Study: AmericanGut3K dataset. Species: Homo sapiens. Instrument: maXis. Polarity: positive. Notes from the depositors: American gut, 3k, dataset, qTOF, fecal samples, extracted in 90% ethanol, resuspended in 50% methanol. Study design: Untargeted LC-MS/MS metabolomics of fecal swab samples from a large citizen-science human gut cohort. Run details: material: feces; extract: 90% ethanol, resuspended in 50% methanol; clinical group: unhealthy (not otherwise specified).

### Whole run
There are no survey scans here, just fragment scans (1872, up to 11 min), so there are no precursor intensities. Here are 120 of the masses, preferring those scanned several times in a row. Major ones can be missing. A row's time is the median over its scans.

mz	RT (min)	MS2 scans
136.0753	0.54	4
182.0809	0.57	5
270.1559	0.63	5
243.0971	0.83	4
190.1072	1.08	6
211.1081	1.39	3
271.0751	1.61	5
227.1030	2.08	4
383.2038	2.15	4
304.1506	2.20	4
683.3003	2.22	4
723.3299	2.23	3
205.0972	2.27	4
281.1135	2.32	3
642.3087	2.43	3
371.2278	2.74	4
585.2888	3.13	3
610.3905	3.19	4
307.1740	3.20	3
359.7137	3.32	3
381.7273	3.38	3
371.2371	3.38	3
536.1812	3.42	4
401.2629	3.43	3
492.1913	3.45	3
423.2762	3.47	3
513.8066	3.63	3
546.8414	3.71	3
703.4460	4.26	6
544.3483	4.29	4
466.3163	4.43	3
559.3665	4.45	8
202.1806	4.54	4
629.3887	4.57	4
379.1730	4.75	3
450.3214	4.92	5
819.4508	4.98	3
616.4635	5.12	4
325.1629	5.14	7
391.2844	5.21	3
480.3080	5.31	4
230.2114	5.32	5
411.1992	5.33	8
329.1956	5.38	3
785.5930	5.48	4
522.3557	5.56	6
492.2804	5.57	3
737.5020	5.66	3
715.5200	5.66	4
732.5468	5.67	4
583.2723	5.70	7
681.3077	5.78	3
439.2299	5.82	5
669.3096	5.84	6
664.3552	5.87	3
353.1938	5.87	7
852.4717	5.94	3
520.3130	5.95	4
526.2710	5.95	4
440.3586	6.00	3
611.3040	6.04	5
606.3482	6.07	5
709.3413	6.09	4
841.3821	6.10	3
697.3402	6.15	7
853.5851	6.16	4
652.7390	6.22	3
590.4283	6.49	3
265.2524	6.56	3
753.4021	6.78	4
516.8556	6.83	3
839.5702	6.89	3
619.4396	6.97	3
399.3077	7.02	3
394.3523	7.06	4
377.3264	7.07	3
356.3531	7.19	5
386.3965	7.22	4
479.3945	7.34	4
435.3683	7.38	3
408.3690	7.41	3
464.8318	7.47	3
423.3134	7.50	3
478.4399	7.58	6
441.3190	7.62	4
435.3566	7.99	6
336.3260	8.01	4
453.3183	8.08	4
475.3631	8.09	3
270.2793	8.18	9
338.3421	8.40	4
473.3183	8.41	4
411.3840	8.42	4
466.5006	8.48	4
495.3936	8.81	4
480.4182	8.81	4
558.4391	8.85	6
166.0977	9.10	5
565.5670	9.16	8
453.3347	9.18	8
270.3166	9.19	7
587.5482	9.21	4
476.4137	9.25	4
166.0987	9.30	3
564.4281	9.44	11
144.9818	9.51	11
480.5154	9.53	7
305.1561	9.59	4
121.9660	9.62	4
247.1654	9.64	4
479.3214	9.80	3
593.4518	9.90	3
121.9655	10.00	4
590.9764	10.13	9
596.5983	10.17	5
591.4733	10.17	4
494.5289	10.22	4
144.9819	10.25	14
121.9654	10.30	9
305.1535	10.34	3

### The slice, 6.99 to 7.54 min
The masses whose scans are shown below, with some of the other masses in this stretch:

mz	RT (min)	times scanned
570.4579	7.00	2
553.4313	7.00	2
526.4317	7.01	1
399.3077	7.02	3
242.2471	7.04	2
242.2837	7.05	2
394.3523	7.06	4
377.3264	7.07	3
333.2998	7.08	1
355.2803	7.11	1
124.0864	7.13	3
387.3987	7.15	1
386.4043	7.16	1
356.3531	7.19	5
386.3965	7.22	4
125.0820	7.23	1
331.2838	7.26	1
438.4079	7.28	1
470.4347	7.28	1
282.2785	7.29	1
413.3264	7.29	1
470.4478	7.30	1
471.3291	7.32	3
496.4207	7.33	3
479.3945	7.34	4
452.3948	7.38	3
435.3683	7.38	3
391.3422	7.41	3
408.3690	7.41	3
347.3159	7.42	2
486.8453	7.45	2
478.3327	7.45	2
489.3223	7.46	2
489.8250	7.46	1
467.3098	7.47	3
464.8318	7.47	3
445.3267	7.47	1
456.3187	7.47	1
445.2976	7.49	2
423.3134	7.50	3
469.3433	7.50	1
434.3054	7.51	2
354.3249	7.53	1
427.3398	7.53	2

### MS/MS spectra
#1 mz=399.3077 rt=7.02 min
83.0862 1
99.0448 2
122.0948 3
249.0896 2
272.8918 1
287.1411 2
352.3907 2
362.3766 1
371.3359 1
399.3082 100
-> Tentative composition C21H44NaO5+. This ion alone may not settle the call.

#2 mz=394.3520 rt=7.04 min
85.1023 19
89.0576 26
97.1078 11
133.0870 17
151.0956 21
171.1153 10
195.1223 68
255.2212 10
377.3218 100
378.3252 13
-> The ion is C21H48NO5+. A better scan would help confirm this.

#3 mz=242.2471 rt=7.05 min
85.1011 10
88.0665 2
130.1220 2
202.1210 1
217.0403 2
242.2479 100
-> C15H32NO+; most likely C15H31NO as [M+H]+. No structure assigned.
Ranked candidates for C15H31NO [M+H]+: 28% N-tridecylacetamide, CCCCCCCCCCCCCNC(C)=O; 5% 2,4-dimethyl-N-(2,4,4-trimethylpentan-2-yl)pentanamide, CC(C)CC(C)C(=O)NC(C)(C)CC(C)(C)C; 67% none of these
Peak assignments: 85.1011 C6H13+; 130.1220 C7H16NO+; 242.2479 C15H32NO+ (precursor)

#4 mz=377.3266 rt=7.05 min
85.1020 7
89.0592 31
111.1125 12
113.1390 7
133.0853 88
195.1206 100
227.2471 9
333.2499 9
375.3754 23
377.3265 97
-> The ion is C21H45O5+. A better scan would help confirm this.

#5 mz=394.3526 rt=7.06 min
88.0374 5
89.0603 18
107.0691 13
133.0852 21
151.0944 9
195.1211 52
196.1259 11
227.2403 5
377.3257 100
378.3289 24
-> C21H48NO5+; most likely C21H44O5 as [M+NH4]+. No structure assigned. Class: Organooxygen compounds.
Ranked candidates for C21H44O5 [M+NH4]+: 25% 2-[2-[2-(2-tridecoxyethoxy)ethoxy]ethoxy]ethanol, CCCCCCCCCCCCCOCCOCCOCCOCCO; 3% 2-[2-[2-[2-(11-methyldodecoxy)ethoxy]ethoxy]ethoxy]ethanol, CC(C)CCCCCCCCCCOCCOCCOCCOCCO; 72% none of these
Peak assignments: 107.0691 C4H11O3+; 195.1211 C8H19O5+; 377.3257 C21H45O5+ loss of NH3

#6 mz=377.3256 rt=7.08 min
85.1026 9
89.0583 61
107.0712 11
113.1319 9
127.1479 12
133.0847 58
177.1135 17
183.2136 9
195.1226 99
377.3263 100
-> Elutes with scan 5, and the two masses fit one molecule, C21H44O5, as [M+NH4]+ there and [M+H]+ here. Tentatively 2-[2-[2-(2-tridecoxyethoxy)ethoxy]ethoxy]ethanol, CCCCCCCCCCCCCOCCOCCOCCOCCO or a related isomer (C21H44O5, [M+H]+). A better scan would help confirm this.
Peak assignments: 113.1319 C8H17+; 127.1479 C9H19+; 195.1226 C8H19O5+; 377.3263 C21H45O5+ (precursor)

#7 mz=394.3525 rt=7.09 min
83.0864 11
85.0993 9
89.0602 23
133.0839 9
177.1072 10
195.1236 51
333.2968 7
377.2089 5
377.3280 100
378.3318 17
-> Appears at about the same time as scan 6, and together they fit one molecule, C21H44O5, as [M+H]+ there and [M+NH4]+ here. The ion is then C21H48NO5+.

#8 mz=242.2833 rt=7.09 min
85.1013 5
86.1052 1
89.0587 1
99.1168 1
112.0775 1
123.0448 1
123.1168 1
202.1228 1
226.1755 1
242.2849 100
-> The ion is C16H36N+.

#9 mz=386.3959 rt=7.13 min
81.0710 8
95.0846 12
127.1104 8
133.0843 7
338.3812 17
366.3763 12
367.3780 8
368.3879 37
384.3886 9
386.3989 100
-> By mass alone: 95.0846 C7H11+.

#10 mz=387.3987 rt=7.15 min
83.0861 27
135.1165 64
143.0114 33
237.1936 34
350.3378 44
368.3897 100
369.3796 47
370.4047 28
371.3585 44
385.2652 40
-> By mass alone: 135.1165 C10H15+, 83.0861 C6H11+.

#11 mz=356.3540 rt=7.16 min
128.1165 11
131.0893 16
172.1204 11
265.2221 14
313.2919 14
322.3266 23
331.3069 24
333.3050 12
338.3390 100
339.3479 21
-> Tentative composition C22H46NO2+.

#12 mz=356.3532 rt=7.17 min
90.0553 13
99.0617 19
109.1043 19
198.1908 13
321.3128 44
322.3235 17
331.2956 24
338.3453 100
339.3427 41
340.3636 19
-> C22H46NO2+; most likely C22H45NO2 as [M+H]+. No structure assigned.

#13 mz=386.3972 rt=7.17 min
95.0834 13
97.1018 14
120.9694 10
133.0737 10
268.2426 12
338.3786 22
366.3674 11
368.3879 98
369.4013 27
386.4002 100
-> Formula candidates: C24H52NO2+ 0.70. Top candidate: [M+H]+ of C24H51NO2. Under C24H52NO2+: assigned product ions: 368.3879 C24H50NO+, 338.3786 C23H48N+, 97.1018 C7H13+.

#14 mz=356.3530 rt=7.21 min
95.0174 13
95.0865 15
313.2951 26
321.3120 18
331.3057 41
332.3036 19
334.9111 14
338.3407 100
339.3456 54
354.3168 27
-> The ion is C22H46NO2+.

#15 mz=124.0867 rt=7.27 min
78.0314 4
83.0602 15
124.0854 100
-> The ion is C6H10N3+. A better scan would help confirm this.
Peak assignments: 83.0602 C4H7N2+ loss of C2H3N; 124.0854 C6H10N3+ (precursor)

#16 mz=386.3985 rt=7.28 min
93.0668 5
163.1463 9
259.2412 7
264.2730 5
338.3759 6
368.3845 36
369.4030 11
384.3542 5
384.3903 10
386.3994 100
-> Tentative composition C24H52NO2+.

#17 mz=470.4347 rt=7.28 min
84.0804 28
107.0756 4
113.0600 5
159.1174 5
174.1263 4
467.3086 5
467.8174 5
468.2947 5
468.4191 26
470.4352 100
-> Formula candidates: C32H56NO+ 0.72. Top candidate: [M+H]+ of C32H55NO. Under C32H56NO+: peaks explained: 174.1263 C12H16N+, 159.1174 C12H15+, 84.0804 C5H10N+.

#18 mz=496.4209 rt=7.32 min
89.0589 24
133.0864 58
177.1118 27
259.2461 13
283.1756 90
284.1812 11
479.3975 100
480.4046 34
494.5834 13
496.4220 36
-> Tentative composition C26H58NO7+. A better scan would help confirm this.
Ranked candidates for C26H54O7 [M+NH4]+: 24% 3,6,9,12,15,18-Hexaoxadotriacontan-1-ol, CCCCCCCCCCCCCCOCCOCCOCCOCCOCCOCCO; 76% none of these
Peak assignments: 283.1756 C12H27O7+; 496.4220 C26H58NO7+ (precursor)

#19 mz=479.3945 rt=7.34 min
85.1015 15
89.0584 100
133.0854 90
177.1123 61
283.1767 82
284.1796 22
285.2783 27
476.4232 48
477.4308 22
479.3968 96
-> Tentative composition C26H55O7+. A better scan would help confirm this.

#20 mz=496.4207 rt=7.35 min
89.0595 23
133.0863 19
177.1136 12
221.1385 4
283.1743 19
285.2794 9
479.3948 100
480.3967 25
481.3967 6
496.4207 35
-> Tentatively 3,6,9,12,15,18-Hexaoxadotriacontan-1-ol, CCCCCCCCCCCCCCOCCOCCOCCOCCOCCOCCO or a related isomer (C26H54O7, [M+NH4]+). Class: Organooxygen compounds.
Peak assignments: 283.1743 C12H27O7+; 479.3948 C26H55O7+ loss of NH3; 496.4207 C26H58NO7+ (precursor)

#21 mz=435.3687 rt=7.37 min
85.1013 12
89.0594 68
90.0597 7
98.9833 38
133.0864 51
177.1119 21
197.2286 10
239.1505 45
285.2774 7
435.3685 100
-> C24H51O6+; most likely C24H50O6 as [M+H]+. No structure assigned. A better scan would help confirm this.
Ranked candidates for C24H50O6 [M+H]+: 31% CCCCCCCCCCCCCCOCCOCCOCCOCCOCCO; 9% CCCCCCCCOCCOCCOCCOCCOCCOCCCCCC; 3% CCCCCCCCCCOCCOCCOCCOCCOCCOCCCC; 57% none of these
Peak assignments: 85.1013 C6H13+; 285.2774 C18H37O2+; 435.3685 C24H51O6+ (precursor)

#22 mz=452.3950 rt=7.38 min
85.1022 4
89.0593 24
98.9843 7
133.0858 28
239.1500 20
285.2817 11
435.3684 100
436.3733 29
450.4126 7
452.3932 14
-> Appears at about the same time as scan 21, and the two masses fit one molecule, C24H50O6, as [M+H]+ there and [M+NH4]+ here. Tentatively CCCCCCCCCCCCCCOCCOCCOCCOCCOCCO or a related isomer (C24H50O6, [M+NH4]+). Class: Organooxygen compounds.
Peak assignments: 435.3684 C24H51O6+ loss of NH3; 452.3932 C24H54NO6+ (precursor)

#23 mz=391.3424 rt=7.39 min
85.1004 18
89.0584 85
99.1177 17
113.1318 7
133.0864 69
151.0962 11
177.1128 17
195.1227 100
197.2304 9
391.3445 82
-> By mass alone: 133.0864 C6H13O3+, 113.1318 C8H17+, 85.1004 C6H13+. Often a marker: 133.0864 (polyethylene glycol unit); isomers are possible.

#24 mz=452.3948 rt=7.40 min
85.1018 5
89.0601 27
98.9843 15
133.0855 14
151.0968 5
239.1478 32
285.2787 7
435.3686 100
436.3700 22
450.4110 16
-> Comes out with scan 21, and together they fit one molecule, C24H50O6, as [M+H]+ there and [M+NH4]+ here. That would make the ion C24H54NO6+.
Ranked candidates for C24H50O6 [M+NH4]+: 47% CCCCCCCCCCCCCCOCCOCCOCCOCCOCCO; 53% none of these
Peak assignments: 85.1018 C6H13+; 151.0968 C6H15O4+; 239.1478 C10H23O6+; 435.3686 C24H51O6+ loss of NH3

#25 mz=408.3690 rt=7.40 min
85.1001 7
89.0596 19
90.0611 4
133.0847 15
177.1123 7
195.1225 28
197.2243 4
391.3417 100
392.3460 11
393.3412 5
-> Tentatively 2-[2-[2-(2-tetradecoxyethoxy)ethoxy]ethoxy]ethanol, CCCCCCCCCCCCCCOCCOCCOCCOCCO or a related isomer (C22H46O5, [M+NH4]+). Class: Organooxygen compounds.
Peak assignments: 85.1001 C6H13+; 195.1225 C8H19O5+; 391.3417 C22H47O5+ loss of NH3

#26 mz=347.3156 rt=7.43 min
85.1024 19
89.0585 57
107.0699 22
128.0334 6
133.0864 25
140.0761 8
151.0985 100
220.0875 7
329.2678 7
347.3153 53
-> Tentative composition C20H43O4+. A better scan would help confirm this.

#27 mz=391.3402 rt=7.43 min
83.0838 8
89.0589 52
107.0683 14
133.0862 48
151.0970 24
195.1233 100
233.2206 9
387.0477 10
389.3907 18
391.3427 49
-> Comes out with scan 25, and the two masses fit one molecule, C22H46O5, as [M+NH4]+ there and [M+H]+ here. That would make the ion C22H47O5+.
Ranked candidates for C22H46O5 [M+H]+: 33% 2-[2-[2-(2-tetradecoxyethoxy)ethoxy]ethoxy]ethanol, CCCCCCCCCCCCCCOCCOCCOCCOCCO; 4% 2-[2-[2-(2-tetradecan-6-yloxyethoxy)ethoxy]ethoxy]ethanol, CCCCCCCCC(CCCCC)OCCOCCOCCOCCO; 63% none of these
Peak assignments: 151.0970 C6H15O4+; 195.1233 C8H19O5+; 391.3427 C22H47O5+ (precursor)

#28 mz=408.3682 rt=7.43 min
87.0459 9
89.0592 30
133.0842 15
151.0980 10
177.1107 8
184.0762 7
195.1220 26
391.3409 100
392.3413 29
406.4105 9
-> Tentative composition C22H50NO5+. A better scan would help confirm this.
Ranked candidates for C22H46O5 [M+NH4]+: 24% 2-[2-[2-(2-tetradecoxyethoxy)ethoxy]ethoxy]ethanol, CCCCCCCCCCCCCCOCCOCCOCCOCCO; 76% none of these
Peak assignments: 195.1220 C8H19O5+; 391.3409 C22H47O5+ loss of NH3

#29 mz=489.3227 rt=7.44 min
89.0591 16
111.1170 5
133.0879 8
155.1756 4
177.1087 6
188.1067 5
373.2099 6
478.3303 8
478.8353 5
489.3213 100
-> By mass alone: 111.1170 C8H15+, 89.0591 C4H9O2+. Often a marker: 89.0591 (polyethylene glycol unit); isomers are possible.

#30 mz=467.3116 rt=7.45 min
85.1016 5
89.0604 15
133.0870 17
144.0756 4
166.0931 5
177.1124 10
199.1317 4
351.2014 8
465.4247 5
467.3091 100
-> By mass alone: 144.0756 C5H10N3O2+, 89.0604 C4H9O2+, 85.1016 C6H13+. Often a marker: 89.0604 (polyethylene glycol unit); isomers are possible.

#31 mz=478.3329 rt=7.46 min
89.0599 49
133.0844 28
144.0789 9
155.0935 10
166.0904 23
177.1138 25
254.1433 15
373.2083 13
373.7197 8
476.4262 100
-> By mass alone: 89.0599 C4H9O2+. Often a marker: 89.0599 (polyethylene glycol unit); isomers are possible.

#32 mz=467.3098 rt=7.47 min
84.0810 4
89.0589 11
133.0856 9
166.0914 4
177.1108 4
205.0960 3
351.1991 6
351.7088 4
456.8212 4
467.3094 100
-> By mass alone: 89.0589 C4H9O2+, 84.0810 C5H10N+. Often a marker: 89.0589 (polyethylene glycol unit), 84.0810 (lysine or pipecolate immonium); isomers are possible.

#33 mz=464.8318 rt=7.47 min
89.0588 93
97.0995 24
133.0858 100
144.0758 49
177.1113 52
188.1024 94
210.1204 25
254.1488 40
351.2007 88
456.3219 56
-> By mass alone: 144.0758 C5H10N3O2+, 89.0588 C4H9O2+. Often a marker: 89.0588 (polyethylene glycol unit); isomers are possible.

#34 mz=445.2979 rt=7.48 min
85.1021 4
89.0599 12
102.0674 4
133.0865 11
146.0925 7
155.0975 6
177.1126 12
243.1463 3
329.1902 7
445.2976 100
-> By mass alone: 133.0865 C6H13O3+, 89.0599 C4H9O2+. Often a marker: 133.0865 (polyethylene glycol unit), 89.0599 (polyethylene glycol unit); isomers are possible.

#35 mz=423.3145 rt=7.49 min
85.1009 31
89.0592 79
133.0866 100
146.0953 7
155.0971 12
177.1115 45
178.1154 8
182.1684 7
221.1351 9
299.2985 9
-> By mass alone: 146.0953 C10H12N+, 133.0866 C6H13O3+, 89.0592 C4H9O2+, 85.1009 C6H13+. Often a marker: 133.0866 (polyethylene glycol unit), 89.0592 (polyethylene glycol unit); isomers are possible.

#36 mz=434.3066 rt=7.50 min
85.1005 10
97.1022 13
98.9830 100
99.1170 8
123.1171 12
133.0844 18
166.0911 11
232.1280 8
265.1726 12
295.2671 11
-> By mass alone: 123.1171 C9H15+, 99.1170 C7H15+, 85.1005 C6H13+.

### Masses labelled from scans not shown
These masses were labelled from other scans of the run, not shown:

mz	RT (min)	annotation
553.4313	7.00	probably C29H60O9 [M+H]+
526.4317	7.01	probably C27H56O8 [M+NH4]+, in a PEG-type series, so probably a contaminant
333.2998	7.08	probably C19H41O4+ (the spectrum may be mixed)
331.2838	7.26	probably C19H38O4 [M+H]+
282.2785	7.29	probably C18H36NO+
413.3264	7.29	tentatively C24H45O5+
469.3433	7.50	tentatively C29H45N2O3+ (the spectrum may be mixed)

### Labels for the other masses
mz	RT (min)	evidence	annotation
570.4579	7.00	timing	probably [M+NH4]+ of the molecule that gives 553.4313 (C29H60O9)
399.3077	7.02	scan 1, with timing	probably [M+Na]+ of the molecule that gives 377.3264 (C21H44O5), usually a lab contaminant
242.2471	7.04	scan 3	probably C15H31NO [M+H]+
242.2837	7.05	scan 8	probably C16H36N+
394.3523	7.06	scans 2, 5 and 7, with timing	probably [M+NH4]+ of the molecule that gives 377.3264 (C21H44O5), usually a lab contaminant
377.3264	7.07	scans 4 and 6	tentatively 2-[2-[2-(2-tridecoxyethoxy)ethoxy]ethoxy]ethanol or an isomer, C21H44O5 [M+H]+, usually a lab contaminant
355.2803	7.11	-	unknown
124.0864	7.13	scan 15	probably C6H10N3+
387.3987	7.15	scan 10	unknown
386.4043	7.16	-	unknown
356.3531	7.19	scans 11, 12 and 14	probably C22H45NO2 [M+H]+
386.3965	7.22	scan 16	tentatively C24H52NO2+
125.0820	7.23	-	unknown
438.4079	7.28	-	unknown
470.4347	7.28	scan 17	unknown
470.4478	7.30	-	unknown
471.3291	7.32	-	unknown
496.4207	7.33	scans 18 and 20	tentatively 3,6,9,12,15,18-Hexaoxadotriacontan-1-ol or an isomer, C26H54O7 [M+NH4]+, usually a lab contaminant
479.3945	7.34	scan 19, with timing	probably [M+H]+ of the molecule that gives 496.4207 (tentatively 3,6,9,12,15,18-Hexaoxadotriacontan-1-ol or an isomer), usually a lab contaminant
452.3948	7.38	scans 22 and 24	tentatively CCCCCCCCCCCCCCOCCOCCOCCOCCOCCO or an isomer, C24H50O6 [M+NH4]+, usually a lab contaminant
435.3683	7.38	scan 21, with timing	probably [M+H]+ of the molecule that gives 452.3948 (tentatively CCCCCCCCCCCCCCOCCOCCOCCOCCOCCO or an isomer), usually a lab contaminant
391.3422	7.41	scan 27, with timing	probably [M+H]+ of the molecule that gives 408.3690 (C22H46O5), usually a lab contaminant
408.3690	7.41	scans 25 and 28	tentatively 2-[2-[2-(2-tetradecoxyethoxy)ethoxy]ethoxy]ethanol or an isomer, C22H46O5 [M+NH4]+, usually a lab contaminant
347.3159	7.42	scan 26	tentatively C20H43O4+
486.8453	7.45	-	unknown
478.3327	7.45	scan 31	unknown
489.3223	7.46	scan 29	unknown
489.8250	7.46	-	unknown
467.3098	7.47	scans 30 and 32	unknown
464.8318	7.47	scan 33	unknown
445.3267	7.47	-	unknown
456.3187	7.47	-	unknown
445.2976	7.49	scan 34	unknown
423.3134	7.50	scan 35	unknown
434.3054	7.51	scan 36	unknown
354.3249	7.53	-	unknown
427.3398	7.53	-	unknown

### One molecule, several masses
- At 7.00 min, 2 masses probably come from one molecule, C29H60O9: 553.4313 [M+H]+ and 570.4579 [M+NH4]+.
- At 7.07 min, 3 masses probably come from one molecule, tentatively 2-[2-[2-(2-tridecoxyethoxy)ethoxy]ethoxy]ethanol or an isomer (C21H44O5), usually a lab contaminant: 377.3264 [M+H]+, 399.3077 [M+Na]+ and 394.3523 [M+NH4]+.
- At 7.33 min, 2 masses probably come from one molecule, tentatively 3,6,9,12,15,18-Hexaoxadotriacontan-1-ol or an isomer (C26H54O7), usually a lab contaminant: 496.4207 [M+NH4]+ and 479.3945 [M+H]+.
- At 7.38 min, 2 masses probably come from one molecule, tentatively CCCCCCCCCCCCCCOCCOCCOCCOCCOCCO or an isomer (C24H50O6), usually a lab contaminant: 452.3948 [M+NH4]+ and 435.3683 [M+H]+.
- At 7.41 min, 2 masses probably come from one molecule, tentatively 2-[2-[2-(2-tetradecoxyethoxy)ethoxy]ethoxy]ethanol or an isomer (C22H46O5), usually a lab contaminant: 408.3690 [M+NH4]+ and 391.3422 [M+H]+.